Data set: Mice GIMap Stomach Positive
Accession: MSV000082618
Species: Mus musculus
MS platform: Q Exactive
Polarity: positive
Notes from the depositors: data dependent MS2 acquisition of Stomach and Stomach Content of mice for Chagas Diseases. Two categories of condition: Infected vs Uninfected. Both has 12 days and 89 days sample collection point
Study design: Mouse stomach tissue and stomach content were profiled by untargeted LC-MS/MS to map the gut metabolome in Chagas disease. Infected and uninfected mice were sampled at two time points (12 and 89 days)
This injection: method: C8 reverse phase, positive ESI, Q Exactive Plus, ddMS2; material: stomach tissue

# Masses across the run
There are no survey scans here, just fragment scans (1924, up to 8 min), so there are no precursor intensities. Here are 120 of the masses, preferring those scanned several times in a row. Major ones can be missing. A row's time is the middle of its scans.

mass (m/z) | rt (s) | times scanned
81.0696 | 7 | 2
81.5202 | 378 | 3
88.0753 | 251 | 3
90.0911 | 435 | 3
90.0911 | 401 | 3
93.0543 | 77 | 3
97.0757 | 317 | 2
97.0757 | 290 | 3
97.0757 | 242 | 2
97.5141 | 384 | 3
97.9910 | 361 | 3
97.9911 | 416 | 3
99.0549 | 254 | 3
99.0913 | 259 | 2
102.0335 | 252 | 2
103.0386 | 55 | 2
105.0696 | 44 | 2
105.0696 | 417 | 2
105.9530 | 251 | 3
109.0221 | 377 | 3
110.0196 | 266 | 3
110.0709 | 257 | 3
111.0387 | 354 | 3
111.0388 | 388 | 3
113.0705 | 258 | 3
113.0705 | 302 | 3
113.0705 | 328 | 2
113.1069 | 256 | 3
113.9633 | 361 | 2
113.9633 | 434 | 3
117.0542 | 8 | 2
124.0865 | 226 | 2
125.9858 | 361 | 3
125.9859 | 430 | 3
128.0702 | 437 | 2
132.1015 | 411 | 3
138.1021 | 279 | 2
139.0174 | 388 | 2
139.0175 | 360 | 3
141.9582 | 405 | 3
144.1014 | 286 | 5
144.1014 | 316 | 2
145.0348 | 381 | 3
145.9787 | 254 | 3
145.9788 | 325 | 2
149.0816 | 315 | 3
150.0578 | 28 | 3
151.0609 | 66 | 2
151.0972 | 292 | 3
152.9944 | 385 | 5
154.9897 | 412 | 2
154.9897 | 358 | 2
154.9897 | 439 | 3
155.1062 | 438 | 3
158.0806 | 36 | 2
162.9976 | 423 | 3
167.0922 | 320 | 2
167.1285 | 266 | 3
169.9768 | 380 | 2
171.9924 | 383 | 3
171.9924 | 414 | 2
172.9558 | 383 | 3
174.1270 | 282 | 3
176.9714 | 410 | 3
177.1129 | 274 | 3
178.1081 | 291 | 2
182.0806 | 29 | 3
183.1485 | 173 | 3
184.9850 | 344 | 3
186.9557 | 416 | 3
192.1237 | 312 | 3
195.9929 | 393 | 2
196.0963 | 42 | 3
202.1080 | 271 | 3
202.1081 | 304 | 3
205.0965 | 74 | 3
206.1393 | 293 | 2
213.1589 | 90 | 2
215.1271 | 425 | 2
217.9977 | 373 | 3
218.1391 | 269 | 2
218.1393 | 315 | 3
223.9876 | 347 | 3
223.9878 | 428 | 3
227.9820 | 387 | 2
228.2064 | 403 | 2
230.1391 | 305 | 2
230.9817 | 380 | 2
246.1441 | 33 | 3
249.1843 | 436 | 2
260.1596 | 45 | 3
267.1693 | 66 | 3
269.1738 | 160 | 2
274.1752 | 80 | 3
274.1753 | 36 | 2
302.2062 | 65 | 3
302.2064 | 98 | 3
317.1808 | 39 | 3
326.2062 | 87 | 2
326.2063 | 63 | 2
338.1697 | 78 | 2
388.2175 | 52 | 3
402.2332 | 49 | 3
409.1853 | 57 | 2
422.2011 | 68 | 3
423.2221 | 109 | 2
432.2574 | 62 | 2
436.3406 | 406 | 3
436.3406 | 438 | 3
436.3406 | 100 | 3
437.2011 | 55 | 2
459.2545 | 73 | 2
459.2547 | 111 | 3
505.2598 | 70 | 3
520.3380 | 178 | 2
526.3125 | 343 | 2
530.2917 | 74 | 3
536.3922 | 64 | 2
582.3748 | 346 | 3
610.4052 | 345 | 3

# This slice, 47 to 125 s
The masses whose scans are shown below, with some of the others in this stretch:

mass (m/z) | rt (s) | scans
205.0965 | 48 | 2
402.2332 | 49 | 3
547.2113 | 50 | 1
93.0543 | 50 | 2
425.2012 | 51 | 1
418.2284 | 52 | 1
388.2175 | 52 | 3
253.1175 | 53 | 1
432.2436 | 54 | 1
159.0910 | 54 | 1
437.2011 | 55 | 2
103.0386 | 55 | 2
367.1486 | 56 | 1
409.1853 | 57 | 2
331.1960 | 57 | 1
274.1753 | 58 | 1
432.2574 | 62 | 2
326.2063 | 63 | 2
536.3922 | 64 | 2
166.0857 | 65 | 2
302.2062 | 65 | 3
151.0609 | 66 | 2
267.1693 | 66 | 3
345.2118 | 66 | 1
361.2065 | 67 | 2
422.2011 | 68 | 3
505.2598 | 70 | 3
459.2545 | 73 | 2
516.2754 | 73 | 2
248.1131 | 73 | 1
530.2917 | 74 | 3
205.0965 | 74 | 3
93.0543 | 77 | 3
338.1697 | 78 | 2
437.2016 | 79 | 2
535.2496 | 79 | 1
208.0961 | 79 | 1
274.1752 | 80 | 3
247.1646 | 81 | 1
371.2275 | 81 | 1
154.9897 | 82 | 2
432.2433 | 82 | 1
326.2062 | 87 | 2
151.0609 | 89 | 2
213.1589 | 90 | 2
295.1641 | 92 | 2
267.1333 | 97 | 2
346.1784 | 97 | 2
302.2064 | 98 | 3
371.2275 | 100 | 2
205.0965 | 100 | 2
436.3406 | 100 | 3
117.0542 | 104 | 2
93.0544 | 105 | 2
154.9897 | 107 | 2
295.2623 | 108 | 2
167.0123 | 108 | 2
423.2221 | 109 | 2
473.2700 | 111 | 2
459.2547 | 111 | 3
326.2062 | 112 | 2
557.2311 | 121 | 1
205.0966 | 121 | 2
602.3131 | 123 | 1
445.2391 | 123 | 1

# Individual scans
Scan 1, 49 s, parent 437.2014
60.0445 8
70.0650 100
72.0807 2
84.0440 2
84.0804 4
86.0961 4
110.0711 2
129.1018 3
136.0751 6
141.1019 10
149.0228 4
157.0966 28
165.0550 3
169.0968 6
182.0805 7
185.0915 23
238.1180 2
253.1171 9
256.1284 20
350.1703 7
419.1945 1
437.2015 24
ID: Ion C20H29N4O7+, likely [M+H]+ of C20H28N4O7; structure open. Class: Polypeptides.
Annotated peaks:
- 437.2015 = precursor
- 350.1703 = C17H24N3O5+ (loss of C3H5NO2)
- 256.1284 = C11H18N3O4+
- 253.1171 = C12H17N2O4+
- 185.0915 = C8H13N2O3+
- 182.0805 = C9H12NO3+
- 169.0968 = C8H13N2O2+
- 157.0966 = C7H13N2O2+
- 141.1019 = C7H13N2O+
- 136.0751 = C8H10NO+
- 70.0650 = C4H8N+
- 60.0445 = C2H6NO+
Candidates for C20H28N4O7 [M+H]+, with the chance of each:
- 22% CC(NC(=O)C1CCCN1C(=O)C(N)CO)C(=O)NC(Cc1ccc(O)cc1)C(=O)O (in silico)
- 78% other

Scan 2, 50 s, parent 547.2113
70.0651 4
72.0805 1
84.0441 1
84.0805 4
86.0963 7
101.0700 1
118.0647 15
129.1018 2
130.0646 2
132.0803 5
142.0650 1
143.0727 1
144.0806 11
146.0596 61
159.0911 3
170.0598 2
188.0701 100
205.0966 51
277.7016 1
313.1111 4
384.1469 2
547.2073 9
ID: Ion C22H32N6NaO9+, likely [M+Na]+ of C22H32N6O9; structure open. This ion alone may not settle the call.
Annotated peaks:
- 547.2073 = precursor
- 313.1111 = C10H18N4NaO6+
- 205.0966 = C11H13N2O2+
- 188.0701 = C11H10NO2+
- 146.0596 = C9H8NO+
- 144.0806 = C10H10N+
- 132.0803 = C9H10N+
- 118.0647 = C8H8N+
- 86.0963 = C5H12N+

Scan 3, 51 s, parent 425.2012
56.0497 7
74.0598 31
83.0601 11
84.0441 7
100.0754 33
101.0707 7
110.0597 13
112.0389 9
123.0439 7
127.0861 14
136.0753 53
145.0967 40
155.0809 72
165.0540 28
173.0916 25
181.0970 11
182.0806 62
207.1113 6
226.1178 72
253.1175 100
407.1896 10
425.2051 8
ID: Ion C19H29N4O7+, likely [M+H]+ of C19H28N4O7; structure open.
Annotated peaks:
- 425.2051 = precursor
- 253.1175 = C12H17N2O4+
- 226.1178 = C10H16N3O3+
- 207.1113 = C11H15N2O2+
- 182.0806 = C9H12NO3+
- 181.0970 = C9H13N2O2+
- 173.0916 = C7H13N2O3+
- 165.0540 = C9H9O3+
- 155.0809 = C7H11N2O2+
- 145.0967 = C6H13N2O2+
- 136.0753 = C8H10NO+
- 127.0861 = C6H11N2O+
- 123.0439 = C7H7O2+
- 112.0389 = C5H6NO2+
- 110.0597 = C6H8NO+
- 101.0707 = C4H9N2O+
- 100.0754 = C5H10NO+
- 84.0441 = C4H6NO+
- 83.0601 = C4H7N2+
- 74.0598 = C3H8NO+
- 56.0497 = C3H6N+
Candidates for C19H28N4O7 [M+H]+, with the chance of each:
- 18% CC(N)C(=O)NC(C(=O)NC(C)C(=O)NC(Cc1ccc(O)cc1)C(=O)O)C(C)O (in silico)
- 3% CC(NC(=O)C(C)NC(=O)C(N)C(C)O)C(=O)NC(Cc1ccc(O)cc1)C(=O)O (in silico)
- 79% other

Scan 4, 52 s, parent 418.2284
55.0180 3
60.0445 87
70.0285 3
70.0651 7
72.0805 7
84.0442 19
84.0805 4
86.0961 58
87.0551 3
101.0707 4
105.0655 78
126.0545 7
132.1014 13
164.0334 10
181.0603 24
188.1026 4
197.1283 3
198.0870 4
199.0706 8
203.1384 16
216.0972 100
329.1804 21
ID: Ion C17H32N5O7+, likely [M+H]+ of C17H31N5O7; structure open.
Annotated peaks:
- 329.1804 = C14H25N4O5+ (loss of C3H7NO2)
- 216.0972 = C8H14N3O4+
- 203.1384 = C9H19N2O3+
- 199.0706 = C8H11N2O4+
- 188.1026 = C7H14N3O3+
- 181.0603 = C8H9N2O3+
- 164.0334 = C8H6NO3+
- 132.1014 = C6H14NO2+
- 126.0545 = C6H8NO2+
- 105.0655 = C3H9N2O2+
- 101.0707 = C4H9N2O+
- 86.0961 = C5H12N+
- 84.0442 = C4H6NO+
- 72.0805 = C4H10N+
- 70.0651 = C4H8N+
- 60.0445 = C2H6NO+
Candidates for C17H31N5O7 [M+H]+, with the chance of each:
- 15% CC(C)CC(NC(=O)C(CCC(N)=O)NC(=O)C(N)CO)C(=O)NC(C)C(=O)O (in silico)
- 85% other

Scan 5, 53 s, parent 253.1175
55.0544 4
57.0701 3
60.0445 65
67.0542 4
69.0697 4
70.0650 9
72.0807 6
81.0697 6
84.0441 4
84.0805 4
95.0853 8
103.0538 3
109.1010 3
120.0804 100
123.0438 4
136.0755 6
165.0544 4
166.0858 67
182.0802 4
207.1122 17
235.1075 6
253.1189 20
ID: Composition C12H17N2O4+; not identified further. Possibly formed in the source.
Annotated peaks:
- 253.1189 = precursor
- 235.1075 = C12H15N2O3+ (loss of H2O)
- 207.1122 = C11H15N2O2+ (loss of CH2O2)
- 182.0802 = C9H12NO3+ (loss of C3H5NO)
- 166.0858 = C9H12NO2+ (loss of C3H5NO2)
- 165.0544 = C9H9O3+ (loss of C3H8N2O)
- 136.0755 = C8H10NO+
- 123.0438 = C7H7O2+
- 120.0804 = C8H10N+
- 95.0853 = C7H11+
- 84.0805 = C5H10N+
- 81.0697 = C6H9+
- 72.0807 = C4H10N+
- 70.0650 = C4H8N+
- 60.0445 = C2H6NO+

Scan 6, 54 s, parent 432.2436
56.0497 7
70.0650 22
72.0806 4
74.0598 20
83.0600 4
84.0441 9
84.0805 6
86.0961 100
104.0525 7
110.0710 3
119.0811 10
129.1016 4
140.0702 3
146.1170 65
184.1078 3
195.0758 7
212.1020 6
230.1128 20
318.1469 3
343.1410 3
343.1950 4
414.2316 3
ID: Ion C18H34N5O7+, likely [M+H]+ of C18H33N5O7; structure open.
Annotated peaks:
- 230.1128 = C9H16N3O4+
- 212.1020 = C9H14N3O3+
- 195.0758 = C9H11N2O3+
- 146.1170 = C7H16NO2+
- 119.0811 = C4H11N2O2+
- 86.0961 = C5H12N+
- 84.0805 = C5H10N+
- 84.0441 = C4H6NO+
- 74.0598 = C3H8NO+
- 72.0806 = C4H10N+
- 70.0650 = C4H8N+
- 56.0497 = C3H6N+

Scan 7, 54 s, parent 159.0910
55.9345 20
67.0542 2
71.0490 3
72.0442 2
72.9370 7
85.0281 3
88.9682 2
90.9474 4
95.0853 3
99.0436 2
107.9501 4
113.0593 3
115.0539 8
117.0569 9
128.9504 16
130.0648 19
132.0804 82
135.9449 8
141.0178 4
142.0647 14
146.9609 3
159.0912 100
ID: Composition C10H11N2+; not identified further.
Annotated peaks:
- 159.0912 = precursor
- 142.0647 = C10H8N+ (loss of NH3)
- 132.0804 = C9H10N+ (loss of HCN)
- 130.0648 = C9H8N+ (loss of CH3N)
- 117.0569 = C8H7N+•
- 115.0539 = C9H7+ (loss of CH4N2)
Candidates for C10H12N2O [M+H-H2O]+, with the chance of each:
- 11% 2-amino-1-(1H-indol-3-yl)ethanol, NCC(O)c1c[nH]c2ccccc12
- 89% other

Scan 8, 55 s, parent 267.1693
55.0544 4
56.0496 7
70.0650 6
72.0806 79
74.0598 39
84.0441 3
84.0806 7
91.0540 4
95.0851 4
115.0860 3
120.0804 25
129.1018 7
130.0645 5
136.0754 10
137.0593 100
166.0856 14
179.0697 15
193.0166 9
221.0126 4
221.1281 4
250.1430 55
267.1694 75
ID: Composition C14H23N2O3+; not identified further. Class: Phenols.
Annotated peaks:
- 267.1694 = precursor
- 250.1430 = C14H20NO3+ (loss of NH3)
- 179.0697 = C10H11O3+ (loss of C4H12N2)
- 166.0856 = C9H12NO2+
- 137.0593 = C8H9O2+
- 136.0754 = C8H10NO+
- 130.0645 = C9H8N+
- 129.1018 = C6H13N2O+
- 120.0804 = C8H10N+
- 91.0540 = C7H7+
- 84.0806 = C5H10N+
- 74.0598 = C3H8NO+
- 72.0806 = C4H10N+
- 70.0650 = C4H8N+
- 56.0496 = C3H6N+

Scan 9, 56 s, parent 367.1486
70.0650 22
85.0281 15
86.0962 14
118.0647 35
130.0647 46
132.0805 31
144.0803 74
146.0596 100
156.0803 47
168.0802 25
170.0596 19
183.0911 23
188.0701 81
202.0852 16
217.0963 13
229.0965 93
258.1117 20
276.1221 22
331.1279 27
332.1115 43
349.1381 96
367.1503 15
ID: [M+H]+ of C17H22N2O7. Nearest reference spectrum 1-beta-D-Glucopyranosyl-L-tryptophan, NC(Cc1cn(C2OC(CO)C(O)C(O)C2O)c2ccccc12)C(=O)O; the fit is partial, so an isomer is as likely.
Annotated peaks:
- 367.1503 = precursor
- 332.1115 = C17H18NO6+ (loss of H2O + NH3)
- 276.1221 = C15H18NO4+ (loss of C2H5NO3)
- 258.1117 = C15H16NO3+
- 229.0965 = C13H13N2O2+
- 202.0852 = C12H12NO2+
- 188.0701 = C11H10NO2+
- 183.0911 = C12H11N2+
- 170.0596 = C11H8NO+
- 168.0802 = C12H10N+
- 156.0803 = C11H10N+
- 146.0596 = C9H8NO+
- 144.0803 = C10H10N+
- 132.0805 = C9H10N+
- 130.0647 = C9H8N+
- 118.0647 = C8H8N+
- 85.0281 = C4H5O2+

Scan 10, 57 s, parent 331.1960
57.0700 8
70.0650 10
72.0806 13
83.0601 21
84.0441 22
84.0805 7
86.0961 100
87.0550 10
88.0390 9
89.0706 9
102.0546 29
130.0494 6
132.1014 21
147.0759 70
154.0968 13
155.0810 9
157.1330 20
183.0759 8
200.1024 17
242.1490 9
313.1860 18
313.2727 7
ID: Ion C14H27N4O5+, likely [M+H]+ of C14H26N4O5; structure open.
Annotated peaks:
- 313.1860 = C14H25N4O4+ (loss of H2O)
- 242.1490 = C11H20N3O3+ (loss of C3H7NO2)
- 200.1024 = C8H14N3O3+
- 183.0759 = C8H11N2O3+
- 157.1330 = C8H17N2O+
- 155.0810 = C7H11N2O2+
- 154.0968 = C7H12N3O+
- 147.0759 = C5H11N2O3+
- 132.1014 = C6H14NO2+
- 130.0494 = C5H8NO3+
- 102.0546 = C4H8NO2+
- 89.0706 = C3H9N2O+
- 88.0390 = C3H6NO2+
- 87.0550 = C3H7N2O+
- 86.0961 = C5H12N+
- 84.0805 = C5H10N+
- 84.0441 = C4H6NO+
- 83.0601 = C4H7N2+
- 72.0806 = C4H10N+
- 70.0650 = C4H8N+
- 57.0700 = C4H9+

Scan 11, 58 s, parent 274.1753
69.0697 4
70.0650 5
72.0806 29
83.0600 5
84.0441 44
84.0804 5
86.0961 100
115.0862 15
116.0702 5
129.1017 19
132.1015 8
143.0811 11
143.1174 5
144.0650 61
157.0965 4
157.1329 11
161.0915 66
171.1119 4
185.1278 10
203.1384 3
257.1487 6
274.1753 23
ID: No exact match. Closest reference: isoleucyl-lysine, CCC(C)C(N)C(=O)NC(CCCCN)C(=O)O ([M+H]+ 260.1969), shifted by +13.9793 (+O -H2). Formula C12H23N3O4, [M+H]+. Treat the relationship as a lead only.
Annotated peaks:
- 274.1753 = precursor
- 257.1487 = C12H21N2O4+ (loss of NH3)
- 161.0915 = C6H13N2O3+
- 157.0965 = C7H13N2O2+
- 144.0650 = C6H10NO3+
- 143.1174 = C7H15N2O+
- 143.0811 = C6H11N2O2+
- 132.1015 = C6H14NO2+
- 129.1017 = C6H13N2O+
- 115.0862 = C5H11N2O+
- 86.0961 = C5H12N+
- 84.0804 = C5H10N+
- 84.0441 = C4H6NO+
- 72.0806 = C4H10N+
- 70.0650 = C4H8N+
- 69.0697 = C5H9+

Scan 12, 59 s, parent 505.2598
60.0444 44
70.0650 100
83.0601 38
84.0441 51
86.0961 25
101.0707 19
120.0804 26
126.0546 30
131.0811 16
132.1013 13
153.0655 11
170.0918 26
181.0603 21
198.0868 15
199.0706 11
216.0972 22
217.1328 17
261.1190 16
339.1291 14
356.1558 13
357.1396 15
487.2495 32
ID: Ion C20H37N6O9+, likely [M+H]+ of C20H36N6O9; structure open.
Annotated peaks:
- 487.2495 = C20H35N6O8+ (loss of H2O)
- 357.1396 = C14H21N4O7+
- 356.1558 = C14H22N5O6+
- 339.1291 = C16H21NO7+•
- 261.1190 = C9H17N4O5+
- 217.1328 = C13H17N2O+
- 216.0972 = C8H14N3O4+
- 199.0706 = C8H11N2O4+
- 198.0868 = C8H12N3O3+
- 181.0603 = C8H9N2O3+
- 170.0918 = C7H12N3O2+
- 153.0655 = C7H9N2O2+
- 132.1013 = C6H14NO2+
- 131.0811 = C5H11N2O2+
- 126.0546 = C6H8NO2+
- 120.0804 = C8H10N+
- 101.0707 = C4H9N2O+
- 86.0961 = C5H12N+
- 84.0441 = C4H6NO+
- 83.0601 = C4H7N2+
- 70.0650 = C4H8N+
- 60.0444 = C2H6NO+
Candidates for C20H36N6O9 [M+H]+, with the chance of each:
- 15% CC(C)CC(NC(=O)C(C)NC(=O)C(CO)NC(=O)C(CO)NC(=O)C(N)CCC(N)=O)C(=O)O (in silico)
- 85% other

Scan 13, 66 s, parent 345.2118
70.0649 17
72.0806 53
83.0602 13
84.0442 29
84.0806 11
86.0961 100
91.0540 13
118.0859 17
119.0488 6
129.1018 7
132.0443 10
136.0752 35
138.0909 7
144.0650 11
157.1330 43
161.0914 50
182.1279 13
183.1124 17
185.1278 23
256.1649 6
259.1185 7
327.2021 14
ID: Ion C15H29N4O5+, likely [M+H]+ of C15H28N4O5; structure open.
Annotated peaks:
- 327.2021 = C15H27N4O4+ (loss of H2O)
- 256.1649 = C12H22N3O3+ (loss of C3H7NO2)
- 185.1278 = C9H17N2O2+
- 183.1124 = C9H15N2O2+
- 182.1279 = C9H16N3O+
- 161.0914 = C6H13N2O3+
- 157.1330 = C8H17N2O+
- 144.0650 = C6H10NO3+
- 138.0909 = C8H12NO+
- 136.0752 = C8H10NO+
- 132.0443 = C8H6NO+
- 129.1018 = C6H13N2O+
- 119.0488 = C8H7O+
- 118.0859 = C5H12NO2+
- 91.0540 = C7H7+
- 86.0961 = C5H12N+
- 84.0806 = C5H10N+
- 84.0442 = C4H6NO+
- 83.0602 = C4H7N2+
- 72.0806 = C4H10N+
- 70.0649 = C4H8N+

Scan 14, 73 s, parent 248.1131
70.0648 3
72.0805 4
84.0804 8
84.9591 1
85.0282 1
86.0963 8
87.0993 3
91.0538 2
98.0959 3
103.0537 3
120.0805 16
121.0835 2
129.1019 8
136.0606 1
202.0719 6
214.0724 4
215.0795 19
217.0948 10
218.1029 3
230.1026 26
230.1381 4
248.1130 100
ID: Best ion formula, uncertain: C11H14N5O2+.
Annotated peaks:
- 248.1130 = precursor
- 230.1026 = C11H12N5O+ (loss of H2O)
- 218.1029 = C10H12N5O+ (loss of CH2O)
- 217.0948 = C10H11N5O+•
- 215.0795 = C10H9N5O+•
- 214.0724 = C10H8N5O+
- 202.0719 = C9H8N5O+ (loss of C2H6O)
- 136.0606 = C5H6N5+
- 120.0805 = C8H10N+
- 103.0537 = C8H7+
- 91.0538 = C7H7+
- 85.0282 = C4H5O2+
- 84.0804 = C5H10N+
- 72.0805 = C4H10N+
- 70.0648 = C4H8N+

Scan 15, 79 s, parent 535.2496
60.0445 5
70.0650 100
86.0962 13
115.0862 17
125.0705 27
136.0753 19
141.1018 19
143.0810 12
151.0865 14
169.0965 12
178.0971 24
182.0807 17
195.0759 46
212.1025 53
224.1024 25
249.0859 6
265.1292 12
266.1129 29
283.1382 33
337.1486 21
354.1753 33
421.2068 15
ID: Ion C24H35N6O8+, likely [M+H]+ of C24H34N6O8; structure open.
Annotated peaks:
- 421.2068 = C20H29N4O6+
- 354.1753 = C15H24N5O5+
- 337.1486 = C15H21N4O5+
- 266.1129 = C12H16N3O4+
- 265.1292 = C12H17N4O3+
- 249.0859 = C12H13N2O4+
- 224.1024 = C10H14N3O3+
- 212.1025 = C9H14N3O3+
- 195.0759 = C9H11N2O3+
- 182.0807 = C9H12NO3+
- 178.0971 = C9H12N3O+
- 169.0965 = C8H13N2O2+
- 151.0865 = C8H11N2O+
- 143.0810 = C6H11N2O2+
- 141.1018 = C7H13N2O+
- 136.0753 = C8H10NO+
- 125.0705 = C6H9N2O+
- 115.0862 = C5H11N2O+
- 86.0962 = C5H12N+
- 70.0650 = C4H8N+
- 60.0445 = C2H6NO+
Candidates for C24H34N6O8 [M+H]+, with the chance of each:
- 23% CC(NC(=O)C(C)NC(=O)C1CCCN1C(=O)C(N)CC(N)=O)C(=O)NC(Cc1ccc(O)cc1)C(=O)O (in silico)
- 77% other

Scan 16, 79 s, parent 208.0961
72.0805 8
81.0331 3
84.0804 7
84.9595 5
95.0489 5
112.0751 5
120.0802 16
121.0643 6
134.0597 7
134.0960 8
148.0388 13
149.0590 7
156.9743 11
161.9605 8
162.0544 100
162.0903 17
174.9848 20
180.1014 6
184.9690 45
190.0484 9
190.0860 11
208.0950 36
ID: Ion C11H14NO3+, likely [M+H]+ of C11H13NO3; structure open.
Annotated peaks:
- 208.0950 = precursor
- 190.0860 = C11H12NO2+ (loss of H2O)
- 180.1014 = C10H14NO2+ (loss of CO)
- 162.0903 = C10H12NO+ (loss of CH2O2)
- 162.0544 = C9H8NO2+ (loss of C2H6O)
- 149.0590 = C9H9O2+ (loss of C2H5NO)
- 148.0388 = C8H6NO2+ (loss of C3H8O)
- 134.0960 = C9H12N+ (loss of C2H2O3)
- 134.0597 = C8H8NO+ (loss of C3H6O2)
- 121.0643 = C8H9O+ (loss of C3H5NO2)
- 120.0802 = C8H10N+ (loss of C3H4O3)
- 112.0751 = C6H10NO+ (loss of C5H4O2)
- 95.0489 = C6H7O+
- 84.0804 = C5H10N+
- 72.0805 = C4H10N+
Candidates for C11H13NO3 [M+H]+, with the chance of each:
- 24% N-acetylphenylalanine, CC(=O)NC(Cc1ccccc1)C(=O)O
- 4% ethyl 2-acetamidobenzoate, CCOC(=O)c1ccccc1NC(C)=O
- 72% other

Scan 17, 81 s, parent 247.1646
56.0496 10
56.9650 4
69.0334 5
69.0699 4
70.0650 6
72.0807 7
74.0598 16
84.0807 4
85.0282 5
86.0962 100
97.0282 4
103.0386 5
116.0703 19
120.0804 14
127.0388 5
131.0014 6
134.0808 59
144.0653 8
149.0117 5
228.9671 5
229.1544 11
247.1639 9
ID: Ion C11H23N2O4+, likely [M+H]+ of C11H22N2O4; structure open. Class: Carboxylic acids and derivatives.
Annotated peaks:
- 247.1639 = precursor
- 229.1544 = C11H21N2O3+ (loss of H2O)
- 144.0653 = C6H10NO3+
- 134.0808 = C5H12NO3+
- 127.0388 = C6H7O3+
- 120.0804 = C8H10N+
- 116.0703 = C5H10NO2+
- 103.0386 = C4H7O3+
- 97.0282 = C5H5O2+
- 86.0962 = C5H12N+
- 85.0282 = C4H5O2+
- 74.0598 = C3H8NO+
- 72.0807 = C4H10N+
- 70.0650 = C4H8N+
- 69.0334 = C4H5O+
- 56.0496 = C3H6N+

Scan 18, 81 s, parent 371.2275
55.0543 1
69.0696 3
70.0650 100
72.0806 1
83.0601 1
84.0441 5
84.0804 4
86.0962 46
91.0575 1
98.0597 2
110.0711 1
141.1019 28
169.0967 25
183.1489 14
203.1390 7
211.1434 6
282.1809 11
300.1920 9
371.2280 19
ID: Ion C17H31N4O5+, likely [M+H]+ of C17H30N4O5; structure open.
Annotated peaks:
- 371.2280 = precursor
- 282.1809 = C14H24N3O3+ (loss of C3H7NO2)
- 211.1434 = C11H19N2O2+
- 203.1390 = C9H19N2O3+
- 183.1489 = C10H19N2O+
- 169.0967 = C8H13N2O2+
- 141.1019 = C7H13N2O+
- 86.0962 = C5H12N+
- 84.0804 = C5H10N+
- 84.0441 = C4H6NO+
- 70.0650 = C4H8N+
Candidates for C17H30N4O5 [M+H]+, with the chance of each:
- 19% CCC(C)C(NC(=O)C1CCCN1C(=O)C(C)N)C(=O)NC(C)C(=O)O (in silico)
- 81% other

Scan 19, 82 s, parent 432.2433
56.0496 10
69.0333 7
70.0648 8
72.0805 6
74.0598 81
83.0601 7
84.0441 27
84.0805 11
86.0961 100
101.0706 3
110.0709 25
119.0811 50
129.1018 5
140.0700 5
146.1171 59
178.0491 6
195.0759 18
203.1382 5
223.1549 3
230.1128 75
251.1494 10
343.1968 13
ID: Ion C18H34N5O7+, likely [M+H]+ of C18H33N5O7; structure open.
Annotated peaks:
- 343.1968 = C15H27N4O5+ (loss of C3H7NO2)
- 251.1494 = C12H19N4O2+
- 230.1128 = C9H16N3O4+
- 203.1382 = C9H19N2O3+
- 195.0759 = C9H11N2O3+
- 178.0491 = C9H8NO3+
- 146.1171 = C7H16NO2+
- 140.0700 = C7H10NO2+
- 129.1018 = C6H13N2O+
- 119.0811 = C4H11N2O2+
- 110.0709 = C5H8N3+
- 86.0961 = C5H12N+
- 84.0805 = C5H10N+
- 84.0441 = C4H6NO+
- 83.0601 = C4H7N2+
- 74.0598 = C3H8NO+
- 72.0805 = C4H10N+
- 70.0648 = C4H8N+
- 69.0333 = C4H5O+
- 56.0496 = C3H6N+

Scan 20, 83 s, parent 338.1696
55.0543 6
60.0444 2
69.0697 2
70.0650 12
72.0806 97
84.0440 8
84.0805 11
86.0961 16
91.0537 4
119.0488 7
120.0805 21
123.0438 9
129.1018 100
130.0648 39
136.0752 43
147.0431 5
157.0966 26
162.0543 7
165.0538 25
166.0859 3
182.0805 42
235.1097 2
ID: Ion C16H24N3O5+, likely [M+H]+ of C16H23N3O5; structure open.
Annotated peaks:
- 182.0805 = C9H12NO3+
- 165.0538 = C9H9O3+
- 162.0543 = C9H8NO2+
- 157.0966 = C7H13N2O2+
- 147.0431 = C9H7O2+
- 136.0752 = C8H10NO+
- 130.0648 = C9H8N+
- 129.1018 = C6H13N2O+
- 123.0438 = C7H7O2+
- 120.0805 = C8H10N+
- 119.0488 = C8H7O+
- 91.0537 = C7H7+
- 86.0961 = C5H12N+
- 84.0805 = C5H10N+
- 84.0440 = C4H6NO+
- 72.0806 = C4H10N+
- 70.0650 = C4H8N+
- 55.0543 = C4H7+
Candidates for C16H23N3O5 [M+H]+, with the chance of each:
- 45% Gly-Val-Tyr, CC(C)C(NC(=O)CN)C(=O)NC(Cc1ccc(O)cc1)C(=O)O
- 5% Val-Gly-Tyr, CC(C)C(N)C(=O)NCC(=O)NC(Cc1ccc(O)cc1)C(=O)O
- 50% other

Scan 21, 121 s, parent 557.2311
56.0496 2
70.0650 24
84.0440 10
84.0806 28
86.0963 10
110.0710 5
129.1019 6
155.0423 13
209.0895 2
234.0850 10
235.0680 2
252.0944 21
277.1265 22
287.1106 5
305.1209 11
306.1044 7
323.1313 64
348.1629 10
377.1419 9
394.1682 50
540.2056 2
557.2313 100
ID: Ion C24H34N6NaO8+, likely [M+Na]+ of C24H34N6O8; structure open. This ion alone may not settle the call.
Annotated peaks:
- 557.2313 = precursor
- 394.1682 = C15H25N5NaO6+
- 377.1419 = C15H22N4NaO6+
- 323.1313 = C12H20N4NaO5+
- 305.1209 = C12H18N4NaO4+
- 287.1106 = C12H16N4NaO3+
- 252.0944 = C9H15N3NaO4+
- 155.0423 = C4H8N2NaO3+
- 129.1019 = C6H13N2O+
- 110.0710 = C5H8N3+
- 86.0963 = C5H12N+
- 84.0806 = C5H10N+
- 84.0440 = C4H6NO+
- 70.0650 = C4H8N+

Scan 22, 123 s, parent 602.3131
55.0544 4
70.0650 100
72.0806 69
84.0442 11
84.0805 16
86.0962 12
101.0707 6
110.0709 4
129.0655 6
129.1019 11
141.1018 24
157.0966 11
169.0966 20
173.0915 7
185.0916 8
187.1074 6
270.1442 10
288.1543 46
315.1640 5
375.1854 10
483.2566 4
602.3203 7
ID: Ion C25H44N7O10+, likely [M+H]+ of C25H43N7O10; structure open. Class: Polypeptides.
Annotated peaks:
- 375.1854 = C15H27N4O7+
- 315.1640 = C12H27O9+
- 288.1543 = C12H22N3O5+
- 270.1442 = C12H20N3O4+
- 187.1074 = C8H15N2O3+
- 185.0916 = C8H13N2O3+
- 173.0915 = C7H13N2O3+
- 169.0966 = C8H13N2O2+
- 157.0966 = C7H13N2O2+
- 141.1018 = C7H13N2O+
- 129.1019 = C6H13N2O+
- 129.0655 = C5H9N2O2+
- 110.0709 = C5H8N3+
- 101.0707 = C4H9N2O+
- 86.0962 = C5H12N+
- 84.0805 = C5H10N+
- 84.0442 = C4H6NO+
- 72.0806 = C4H10N+
- 70.0650 = C4H8N+
- 55.0544 = C4H7+

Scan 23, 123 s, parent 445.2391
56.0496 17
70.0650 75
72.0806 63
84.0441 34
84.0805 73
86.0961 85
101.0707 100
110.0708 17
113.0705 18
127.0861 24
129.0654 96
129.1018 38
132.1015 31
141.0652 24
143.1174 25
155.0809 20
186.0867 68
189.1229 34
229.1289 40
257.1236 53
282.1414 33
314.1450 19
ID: Ion C18H33N6O7+, likely [M+H]+ of C18H32N6O7; structure open.
Annotated peaks:
- 314.1450 = C12H20N5O5+
- 257.1236 = C10H17N4O4+
- 229.1289 = C9H17N4O3+
- 189.1229 = C8H17N2O3+
- 186.0867 = C7H12N3O3+
- 155.0809 = C7H11N2O2+
- 143.1174 = C7H15N2O+
- 141.0652 = C6H9N2O2+
- 132.1015 = C6H14NO2+
- 129.1018 = C6H13N2O+
- 129.0654 = C5H9N2O2+
- 127.0861 = C6H11N2O+
- 113.0705 = C5H9N2O+
- 110.0708 = C5H8N3+
- 101.0707 = C4H9N2O+
- 86.0961 = C5H12N+
- 84.0805 = C5H10N+
- 84.0441 = C4H6NO+
- 72.0806 = C4H10N+
- 70.0650 = C4H8N+
- 56.0496 = C3H6N+

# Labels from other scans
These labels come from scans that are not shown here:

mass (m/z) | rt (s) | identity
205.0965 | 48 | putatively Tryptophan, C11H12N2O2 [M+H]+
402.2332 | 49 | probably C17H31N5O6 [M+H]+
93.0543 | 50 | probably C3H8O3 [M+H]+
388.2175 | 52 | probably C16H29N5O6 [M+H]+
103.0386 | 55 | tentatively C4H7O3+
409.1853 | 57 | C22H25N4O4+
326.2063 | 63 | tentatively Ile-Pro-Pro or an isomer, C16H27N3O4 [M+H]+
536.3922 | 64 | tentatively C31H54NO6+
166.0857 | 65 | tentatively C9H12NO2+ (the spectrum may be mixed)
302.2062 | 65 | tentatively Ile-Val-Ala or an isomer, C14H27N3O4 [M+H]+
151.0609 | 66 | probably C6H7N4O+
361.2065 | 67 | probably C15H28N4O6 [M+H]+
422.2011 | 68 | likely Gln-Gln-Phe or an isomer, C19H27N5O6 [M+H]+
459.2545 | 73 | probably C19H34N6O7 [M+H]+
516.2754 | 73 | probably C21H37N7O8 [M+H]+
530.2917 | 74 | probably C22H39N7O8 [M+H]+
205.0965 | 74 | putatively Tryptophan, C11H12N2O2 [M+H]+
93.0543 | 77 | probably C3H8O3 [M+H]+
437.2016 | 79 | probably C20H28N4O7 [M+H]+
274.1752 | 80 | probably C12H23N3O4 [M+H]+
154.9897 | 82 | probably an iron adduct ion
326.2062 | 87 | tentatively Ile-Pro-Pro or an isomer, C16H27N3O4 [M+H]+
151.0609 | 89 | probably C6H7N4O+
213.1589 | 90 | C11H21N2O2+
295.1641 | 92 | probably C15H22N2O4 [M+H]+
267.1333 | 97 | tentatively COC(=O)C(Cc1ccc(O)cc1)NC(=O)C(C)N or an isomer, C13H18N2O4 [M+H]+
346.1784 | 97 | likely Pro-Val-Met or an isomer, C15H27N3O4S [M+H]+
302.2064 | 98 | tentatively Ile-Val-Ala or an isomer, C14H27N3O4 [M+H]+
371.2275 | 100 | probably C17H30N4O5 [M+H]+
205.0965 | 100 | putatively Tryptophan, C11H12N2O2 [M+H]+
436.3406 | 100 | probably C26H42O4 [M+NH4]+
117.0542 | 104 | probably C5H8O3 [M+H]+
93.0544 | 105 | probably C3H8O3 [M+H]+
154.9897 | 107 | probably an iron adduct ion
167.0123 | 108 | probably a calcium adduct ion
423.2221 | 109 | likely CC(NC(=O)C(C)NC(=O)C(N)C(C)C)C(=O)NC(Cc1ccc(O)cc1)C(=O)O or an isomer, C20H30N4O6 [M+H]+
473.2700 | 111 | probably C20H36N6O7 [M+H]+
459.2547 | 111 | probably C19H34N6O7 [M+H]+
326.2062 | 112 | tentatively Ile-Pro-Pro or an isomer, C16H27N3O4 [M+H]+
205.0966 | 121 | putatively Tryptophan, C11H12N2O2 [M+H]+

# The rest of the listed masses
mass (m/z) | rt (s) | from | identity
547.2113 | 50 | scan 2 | probably C22H32N6O9 [M+Na]+
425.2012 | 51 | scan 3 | probably C19H28N4O7 [M+H]+
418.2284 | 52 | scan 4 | probably C17H31N5O7 [M+H]+
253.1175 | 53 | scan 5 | C12H17N2O4+
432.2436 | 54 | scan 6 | probably C18H33N5O7 [M+H]+
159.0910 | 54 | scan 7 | C10H11N2+
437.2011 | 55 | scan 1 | probably C20H28N4O7 [M+H]+
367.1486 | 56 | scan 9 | tentatively 1-beta-D-Glucopyranosyl-L-tryptophan or an isomer, C17H22N2O7 [M+H]+
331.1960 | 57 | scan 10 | probably C14H26N4O5 [M+H]+
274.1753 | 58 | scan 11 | probably C12H23N3O4 [M+H]+
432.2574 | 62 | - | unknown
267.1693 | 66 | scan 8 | C14H23N2O3+
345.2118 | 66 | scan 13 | probably C15H28N4O5 [M+H]+
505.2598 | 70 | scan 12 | probably C20H36N6O9 [M+H]+
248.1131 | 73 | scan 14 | tentatively C11H14N5O2+
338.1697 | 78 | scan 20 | probably C16H23N3O5 [M+H]+
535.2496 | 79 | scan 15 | probably C24H34N6O8 [M+H]+
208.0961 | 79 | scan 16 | probably C11H13NO3 [M+H]+
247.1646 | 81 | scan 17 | probably C11H22N2O4 [M+H]+
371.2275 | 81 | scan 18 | probably C17H30N4O5 [M+H]+
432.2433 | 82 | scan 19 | probably C18H33N5O7 [M+H]+
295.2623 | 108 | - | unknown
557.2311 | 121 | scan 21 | probably C24H34N6O8 [M+Na]+
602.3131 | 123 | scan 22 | probably C25H43N7O10 [M+H]+
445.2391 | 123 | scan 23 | probably C18H32N6O7 [M+H]+